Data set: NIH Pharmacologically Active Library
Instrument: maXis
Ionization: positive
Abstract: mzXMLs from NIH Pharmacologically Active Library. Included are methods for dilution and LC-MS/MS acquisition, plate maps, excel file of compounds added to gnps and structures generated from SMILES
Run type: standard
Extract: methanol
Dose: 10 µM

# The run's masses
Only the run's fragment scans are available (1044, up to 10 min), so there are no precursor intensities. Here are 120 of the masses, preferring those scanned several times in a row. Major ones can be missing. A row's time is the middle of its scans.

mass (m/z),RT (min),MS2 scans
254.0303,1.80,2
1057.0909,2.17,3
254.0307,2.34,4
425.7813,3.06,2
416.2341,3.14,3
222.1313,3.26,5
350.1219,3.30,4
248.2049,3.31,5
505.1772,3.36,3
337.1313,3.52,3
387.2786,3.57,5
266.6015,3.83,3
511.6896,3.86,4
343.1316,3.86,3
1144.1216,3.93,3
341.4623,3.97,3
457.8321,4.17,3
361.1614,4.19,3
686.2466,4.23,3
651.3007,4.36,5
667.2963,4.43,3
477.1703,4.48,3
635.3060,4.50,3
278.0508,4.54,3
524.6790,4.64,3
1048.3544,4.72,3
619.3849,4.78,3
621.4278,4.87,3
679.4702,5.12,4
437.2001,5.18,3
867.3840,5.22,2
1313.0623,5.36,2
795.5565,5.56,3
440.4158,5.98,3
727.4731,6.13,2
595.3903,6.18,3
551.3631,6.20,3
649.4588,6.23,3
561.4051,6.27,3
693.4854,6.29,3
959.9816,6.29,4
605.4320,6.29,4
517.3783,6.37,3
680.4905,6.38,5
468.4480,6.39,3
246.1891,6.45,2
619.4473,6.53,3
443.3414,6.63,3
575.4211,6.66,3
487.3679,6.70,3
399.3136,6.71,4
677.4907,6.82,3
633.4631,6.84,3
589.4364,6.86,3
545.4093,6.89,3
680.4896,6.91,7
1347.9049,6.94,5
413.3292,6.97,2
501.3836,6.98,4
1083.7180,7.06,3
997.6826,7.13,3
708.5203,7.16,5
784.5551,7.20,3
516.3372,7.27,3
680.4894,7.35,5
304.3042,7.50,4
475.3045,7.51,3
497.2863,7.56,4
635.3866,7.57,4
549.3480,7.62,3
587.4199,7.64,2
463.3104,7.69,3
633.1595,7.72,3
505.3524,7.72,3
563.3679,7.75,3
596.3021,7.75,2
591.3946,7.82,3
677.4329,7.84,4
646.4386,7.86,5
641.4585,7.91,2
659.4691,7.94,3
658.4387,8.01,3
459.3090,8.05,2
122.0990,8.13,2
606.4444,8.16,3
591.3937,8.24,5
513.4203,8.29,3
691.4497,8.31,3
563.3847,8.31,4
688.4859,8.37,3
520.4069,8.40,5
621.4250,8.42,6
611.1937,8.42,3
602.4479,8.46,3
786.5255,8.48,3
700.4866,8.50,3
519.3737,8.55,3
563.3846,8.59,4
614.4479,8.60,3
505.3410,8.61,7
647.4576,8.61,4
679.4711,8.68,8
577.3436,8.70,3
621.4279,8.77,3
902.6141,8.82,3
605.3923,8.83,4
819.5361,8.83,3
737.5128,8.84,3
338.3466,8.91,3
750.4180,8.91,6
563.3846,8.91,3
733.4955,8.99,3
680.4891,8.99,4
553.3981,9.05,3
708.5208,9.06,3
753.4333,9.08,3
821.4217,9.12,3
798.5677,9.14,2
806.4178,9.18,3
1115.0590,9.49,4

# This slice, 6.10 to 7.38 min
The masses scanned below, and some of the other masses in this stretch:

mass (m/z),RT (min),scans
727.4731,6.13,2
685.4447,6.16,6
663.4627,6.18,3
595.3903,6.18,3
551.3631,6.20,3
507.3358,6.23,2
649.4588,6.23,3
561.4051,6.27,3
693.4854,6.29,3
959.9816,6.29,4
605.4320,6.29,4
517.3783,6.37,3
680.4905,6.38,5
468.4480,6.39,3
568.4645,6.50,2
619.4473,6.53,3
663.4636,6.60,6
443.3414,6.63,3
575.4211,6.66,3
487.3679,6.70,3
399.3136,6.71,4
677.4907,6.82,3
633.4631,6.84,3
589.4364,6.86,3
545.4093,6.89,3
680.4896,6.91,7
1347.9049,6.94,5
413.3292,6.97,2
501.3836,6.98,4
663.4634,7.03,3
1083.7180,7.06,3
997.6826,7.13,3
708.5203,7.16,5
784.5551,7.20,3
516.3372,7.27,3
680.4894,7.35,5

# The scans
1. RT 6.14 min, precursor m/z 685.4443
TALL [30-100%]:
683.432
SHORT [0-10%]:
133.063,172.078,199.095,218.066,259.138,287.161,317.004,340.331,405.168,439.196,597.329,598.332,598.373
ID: Best ion formula, uncertain: C42H63NaO4P+. Another ion of the same compound would help confirm this.

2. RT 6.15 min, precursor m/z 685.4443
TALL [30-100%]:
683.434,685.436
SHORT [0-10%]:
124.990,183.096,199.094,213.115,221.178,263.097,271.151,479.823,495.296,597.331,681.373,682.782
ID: Ion formula C42H63NaO4P+; adduct and structure open. Another ion of the same compound would help confirm this.

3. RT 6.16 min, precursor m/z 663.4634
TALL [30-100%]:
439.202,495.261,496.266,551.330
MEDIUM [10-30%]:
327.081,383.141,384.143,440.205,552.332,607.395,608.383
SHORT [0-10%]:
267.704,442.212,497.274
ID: Losses from the precursor: C4H8 to 607.395. Peaks explained: 551.330 C34H48O4P+, 495.261 C30H40O4P+, 439.202 C26H32O4P+. Likely Tris(2,4-di-tert-butylphenyl)phosphate, CC(C)(C)c1ccc(OP(=O)(Oc2ccc(C(C)(C)C)cc2C(C)(C)C)Oc2ccc(C(C)(C)C)cc2C(C)(C)C)c(C(C)(C)C)c1 (C42H63O4P, [M+H]+). Estimated probability 0.80. Class: Organic phosphoric acids and derivatives.
Possible structures for C42H63O4P [M+H]+ (probability): Tris(2,4-di-tert-butylphenyl)phosphate, CC(C)(C)c1ccc(OP(=O)(Oc2ccc(C(C)(C)C)cc2C(C)(C)C)Oc2ccc(C(C)(C)C)cc2C(C)(C)C)c(C(C)(C)C)c1 0.80; not listed 0.20

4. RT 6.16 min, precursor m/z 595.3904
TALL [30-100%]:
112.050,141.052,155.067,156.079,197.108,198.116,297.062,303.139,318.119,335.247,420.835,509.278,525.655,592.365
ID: Best ion formula, uncertain: C33H55O9+. This scan alone may not settle the call.

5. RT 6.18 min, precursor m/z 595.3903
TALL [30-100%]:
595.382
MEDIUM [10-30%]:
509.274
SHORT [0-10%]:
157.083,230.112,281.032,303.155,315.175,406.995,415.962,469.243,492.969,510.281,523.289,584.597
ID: Tentatively CC(C)CCC(O)C(C)C1C(OC2OC(CO)C(O)C(O)C2O)CC2C3CC=C4CC(O)CCC4(C)C3CC(=O)C21C or a related isomer (C33H54O9, [M+H]+). This scan alone may not settle the call. Estimated probability 0.50.
Possible structures for C33H54O9 [M+H]+ (probability): CC(C)CCC(O)C(C)C1C(OC2OC(CO)C(O)C(O)C2O)CC2C3CC=C4CC(O)CCC4(C)C3CC(=O)C21C 0.32; not listed 0.68

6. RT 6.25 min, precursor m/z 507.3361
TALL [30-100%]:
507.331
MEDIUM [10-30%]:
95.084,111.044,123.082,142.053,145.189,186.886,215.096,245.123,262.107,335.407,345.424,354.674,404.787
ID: Best ion formula, uncertain: C29H47O7+. This scan alone may not settle the call.

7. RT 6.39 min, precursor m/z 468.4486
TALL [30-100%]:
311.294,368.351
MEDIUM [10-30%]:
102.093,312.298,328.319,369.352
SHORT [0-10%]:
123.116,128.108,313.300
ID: Fragments: 368.351 C23H46NO2+, 311.294 C20H39O2+. Tentatively CCCCCCCCCCCCCCCCCC(=O)OCCN1C(C)(C)CC(O)CC1(C)C or a related isomer (C29H57NO3, [M+H]+). Estimated probability 0.61. Class: Fatty Acyls.

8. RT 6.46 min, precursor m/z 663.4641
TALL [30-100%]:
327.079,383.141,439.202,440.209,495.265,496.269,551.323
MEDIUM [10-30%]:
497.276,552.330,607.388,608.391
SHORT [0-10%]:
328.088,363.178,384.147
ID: Fragments: 551.323 C34H48O4P+, 495.265 C30H40O4P+. Likely Tris(2,4-di-tert-butylphenyl)phosphate, CC(C)(C)c1ccc(OP(=O)(Oc2ccc(C(C)(C)C)cc2C(C)(C)C)Oc2ccc(C(C)(C)C)cc2C(C)(C)C)c(C(C)(C)C)c1 (C42H63O4P, [M+H]+). Estimated probability 0.81. Class: Organic phosphoric acids and derivatives.
Possible structures for C42H63O4P [M+H]+ (probability): Tris(2,4-di-tert-butylphenyl)phosphate, CC(C)(C)c1ccc(OP(=O)(Oc2ccc(C(C)(C)C)cc2C(C)(C)C)Oc2ccc(C(C)(C)C)cc2C(C)(C)C)c(C(C)(C)C)c1 0.81; not listed 0.19

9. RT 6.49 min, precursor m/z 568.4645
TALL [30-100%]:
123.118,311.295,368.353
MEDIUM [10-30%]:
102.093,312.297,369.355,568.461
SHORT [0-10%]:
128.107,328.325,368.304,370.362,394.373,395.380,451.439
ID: Fragment formulas: 368.353 C23H46NO2+, 311.295 C20H39O2+. Likely formula C33H61NO6 ([M+H]+, ion C33H62NO6+). Estimated probability 0.85.
Possible structures for C33H61NO6 [M+H]+ (probability): CCCCCCCCCCCCCCCCCC(=O)OCCN1C(C)(C)CC(OC(=O)CCC(=O)O)CC1(C)C (in silico) 0.22; not listed 0.78

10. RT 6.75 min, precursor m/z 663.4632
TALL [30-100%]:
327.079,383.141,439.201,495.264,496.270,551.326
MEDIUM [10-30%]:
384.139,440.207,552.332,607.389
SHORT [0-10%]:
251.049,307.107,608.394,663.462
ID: Peaks explained: 607.389 C38H56O4P+, 551.326 C34H48O4P+, 495.264 C30H40O4P+, 439.201 C26H32O4P+, 383.141 C22H24O4P+. Likely Tris(2,4-di-tert-butylphenyl)phosphate, CC(C)(C)c1ccc(OP(=O)(Oc2ccc(C(C)(C)C)cc2C(C)(C)C)Oc2ccc(C(C)(C)C)cc2C(C)(C)C)c(C(C)(C)C)c1 (C42H63O4P, [M+H]+). Estimated probability 0.82. Class: Organic phosphoric acids and derivatives.
Possible structures for C42H63O4P [M+H]+ (probability): Tris(2,4-di-tert-butylphenyl)phosphate, CC(C)(C)c1ccc(OP(=O)(Oc2ccc(C(C)(C)C)cc2C(C)(C)C)Oc2ccc(C(C)(C)C)cc2C(C)(C)C)c(C(C)(C)C)c1 0.82; not listed 0.18

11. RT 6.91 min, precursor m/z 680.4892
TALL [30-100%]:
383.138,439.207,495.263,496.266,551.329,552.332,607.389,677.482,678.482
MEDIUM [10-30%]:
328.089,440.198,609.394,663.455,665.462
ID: Losses from the precursor: NH3 to 663.455. Best ion formula, uncertain: C42H67NO4P+. Another ion of the same compound would help confirm this. Estimated probability 0.64.

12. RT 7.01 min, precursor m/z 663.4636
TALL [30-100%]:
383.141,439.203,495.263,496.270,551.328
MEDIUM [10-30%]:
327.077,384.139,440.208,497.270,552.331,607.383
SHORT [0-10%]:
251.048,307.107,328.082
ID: Peaks explained: 607.383 C38H56O4P+, 551.328 C34H48O4P+, 495.263 C30H40O4P+, 439.203 C26H32O4P+, 383.141 C22H24O4P+, 307.107 C16H20O4P+. Likely Tris(2,4-di-tert-butylphenyl)phosphate, CC(C)(C)c1ccc(OP(=O)(Oc2ccc(C(C)(C)C)cc2C(C)(C)C)Oc2ccc(C(C)(C)C)cc2C(C)(C)C)c(C(C)(C)C)c1 (C42H63O4P, [M+H]+). Estimated probability 0.82. Class: Organic phosphoric acids and derivatives.
Possible structures for C42H63O4P [M+H]+ (probability): Tris(2,4-di-tert-butylphenyl)phosphate, CC(C)(C)c1ccc(OP(=O)(Oc2ccc(C(C)(C)C)cc2C(C)(C)C)Oc2ccc(C(C)(C)C)cc2C(C)(C)C)c(C(C)(C)C)c1 0.82; not listed 0.18

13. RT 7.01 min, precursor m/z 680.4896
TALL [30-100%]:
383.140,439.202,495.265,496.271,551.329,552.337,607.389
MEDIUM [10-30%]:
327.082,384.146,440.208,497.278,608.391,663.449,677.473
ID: Assigned ions: 607.389 C38H56O4P+, 551.329 C34H48O4P+, 497.278 C30H42O4P+, 495.265 C30H40O4P+, 439.202 C26H32O4P+, 383.140 C22H24O4P+. Likely Tris(2,4-di-tert-butylphenyl)phosphate, CC(C)(C)c1ccc(OP(=O)(Oc2ccc(C(C)(C)C)cc2C(C)(C)C)Oc2ccc(C(C)(C)C)cc2C(C)(C)C)c(C(C)(C)C)c1 (C42H63O4P, [M+NH4]+). Estimated probability 0.82. Class: Organic phosphoric acids and derivatives.
Possible structures for C42H63O4P [M+NH4]+ (probability): Tris(2,4-di-tert-butylphenyl)phosphate, CC(C)(C)c1ccc(OP(=O)(Oc2ccc(C(C)(C)C)cc2C(C)(C)C)Oc2ccc(C(C)(C)C)cc2C(C)(C)C)c(C(C)(C)C)c1 0.82; not listed 0.18

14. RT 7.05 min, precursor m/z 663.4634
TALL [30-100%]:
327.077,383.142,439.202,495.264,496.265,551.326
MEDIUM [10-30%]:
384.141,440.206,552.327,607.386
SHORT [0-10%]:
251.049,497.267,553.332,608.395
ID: Fragment formulas: 495.264 C30H40O4P+, 439.202 C26H32O4P+, 383.142 C22H24O4P+. Likely Tris(2,4-di-tert-butylphenyl)phosphate, CC(C)(C)c1ccc(OP(=O)(Oc2ccc(C(C)(C)C)cc2C(C)(C)C)Oc2ccc(C(C)(C)C)cc2C(C)(C)C)c(C(C)(C)C)c1 (C42H63O4P, [M+H]+). Estimated probability 0.82. Class: Organic phosphoric acids and derivatives.
Possible structures for C42H63O4P [M+H]+ (probability): Tris(2,4-di-tert-butylphenyl)phosphate, CC(C)(C)c1ccc(OP(=O)(Oc2ccc(C(C)(C)C)cc2C(C)(C)C)Oc2ccc(C(C)(C)C)cc2C(C)(C)C)c(C(C)(C)C)c1 0.82; not listed 0.18

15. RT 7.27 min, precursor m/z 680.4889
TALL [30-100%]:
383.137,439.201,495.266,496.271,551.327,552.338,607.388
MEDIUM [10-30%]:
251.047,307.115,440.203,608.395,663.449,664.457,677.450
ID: Fragments: 663.449 C42H64O4P+, 607.388 C38H56O4P+, 551.327 C34H48O4P+, 495.266 C30H40O4P+, 439.201 C26H32O4P+, 383.137 C22H24O4P+. Tentatively Tris(2,4-di-tert-butylphenyl)phosphate, CC(C)(C)c1ccc(OP(=O)(Oc2ccc(C(C)(C)C)cc2C(C)(C)C)Oc2ccc(C(C)(C)C)cc2C(C)(C)C)c(C(C)(C)C)c1 (C42H63O4P, [M+NH4]+). Estimated probability 0.58.
Possible structures for C42H63O4P [M+NH4]+ (probability): Tris(2,4-di-tert-butylphenyl)phosphate, CC(C)(C)c1ccc(OP(=O)(Oc2ccc(C(C)(C)C)cc2C(C)(C)C)Oc2ccc(C(C)(C)C)cc2C(C)(C)C)c(C(C)(C)C)c1 0.58; not listed 0.42

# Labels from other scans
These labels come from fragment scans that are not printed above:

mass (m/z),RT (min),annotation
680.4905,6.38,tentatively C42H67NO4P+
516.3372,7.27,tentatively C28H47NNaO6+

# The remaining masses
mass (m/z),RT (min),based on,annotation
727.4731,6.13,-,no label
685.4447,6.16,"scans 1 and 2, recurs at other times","tentatively C42H63NaO4P+ (perhaps background, or a peak's tail)"
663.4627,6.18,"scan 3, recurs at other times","likely Tris(2,4-di-tert-butylphenyl)phosphate, C42H63O4P [M+H]+, usually a lab contaminant (perhaps background, or a peak's tail)"
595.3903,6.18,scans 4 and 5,"tentatively CC(C)CCC(O)C(C)C1C(OC2OC(CO)C(O)C(O)C2O)CC2C3CC=C4CC(O)CCC4(C)C3CC(=O)C21C or an isomer, C33H54O9 [M+H]+, though it lies in a PEG-type series"
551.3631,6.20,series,"likely a PEG-type polymer or detergent, one of a series 44.026 Da apart in neutral mass"
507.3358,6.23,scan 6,"tentatively C29H47O7+, in a PEG-type series, so probably a contaminant"
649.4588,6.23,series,"likely a PEG-type polymer or detergent, one of a series 44.026 Da apart in neutral mass"
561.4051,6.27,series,"likely a PEG-type polymer or detergent, one of a series 44.026 Da apart in neutral mass"
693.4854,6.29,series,"likely a PEG-type polymer or detergent, one of a series 44.026 Da apart in neutral mass"
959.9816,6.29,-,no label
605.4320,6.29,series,"likely a PEG-type polymer or detergent, one of a series 44.026 Da apart in neutral mass"
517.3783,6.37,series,"likely a PEG-type polymer or detergent, one of a series 44.026 Da apart in neutral mass"
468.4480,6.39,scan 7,"tentatively CCCCCCCCCCCCCCCCCC(=O)OCCN1C(C)(C)CC(O)CC1(C)C or an isomer, C29H57NO3 [M+H]+, usually a lab contaminant"
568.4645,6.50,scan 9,probably C33H61NO6 [M+H]+
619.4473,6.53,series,"likely a PEG-type polymer or detergent, one of a series 44.026 Da apart in neutral mass"
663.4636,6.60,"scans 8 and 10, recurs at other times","likely Tris(2,4-di-tert-butylphenyl)phosphate, C42H63O4P [M+H]+, usually a lab contaminant (perhaps background, or a peak's tail)"
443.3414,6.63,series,"likely a PEG-type polymer or detergent, one of a series 44.026 Da apart in neutral mass"
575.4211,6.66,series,"likely a PEG-type polymer or detergent, one of a series 44.026 Da apart in neutral mass"
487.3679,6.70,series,"likely a PEG-type polymer or detergent, one of a series 44.026 Da apart in neutral mass"
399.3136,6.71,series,"likely a PEG-type polymer or detergent, one of a series 44.026 Da apart in neutral mass"
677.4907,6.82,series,"likely a PEG-type polymer or detergent, one of a series 44.026 Da apart in neutral mass"
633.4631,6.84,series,"likely a PEG-type polymer or detergent, one of a series 44.026 Da apart in neutral mass"
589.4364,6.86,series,"likely a PEG-type polymer or detergent, one of a series 44.026 Da apart in neutral mass"
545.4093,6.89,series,"likely a PEG-type polymer or detergent, one of a series 44.026 Da apart in neutral mass"
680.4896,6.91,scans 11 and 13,"likely Tris(2,4-di-tert-butylphenyl)phosphate, C42H63O4P [M+NH4]+, usually a lab contaminant"
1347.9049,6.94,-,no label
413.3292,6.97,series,"likely a PEG-type polymer or detergent, one of a series 44.026 Da apart in neutral mass"
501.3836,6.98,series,"likely a PEG-type polymer or detergent, one of a series 44.026 Da apart in neutral mass"
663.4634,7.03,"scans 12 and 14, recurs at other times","likely Tris(2,4-di-tert-butylphenyl)phosphate, C42H63O4P [M+H]+, usually a lab contaminant (perhaps background, or a peak's tail)"
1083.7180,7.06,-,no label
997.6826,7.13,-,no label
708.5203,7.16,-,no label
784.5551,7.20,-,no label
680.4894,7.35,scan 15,"tentatively Tris(2,4-di-tert-butylphenyl)phosphate, C42H63O4P [M+NH4]+, usually a lab contaminant"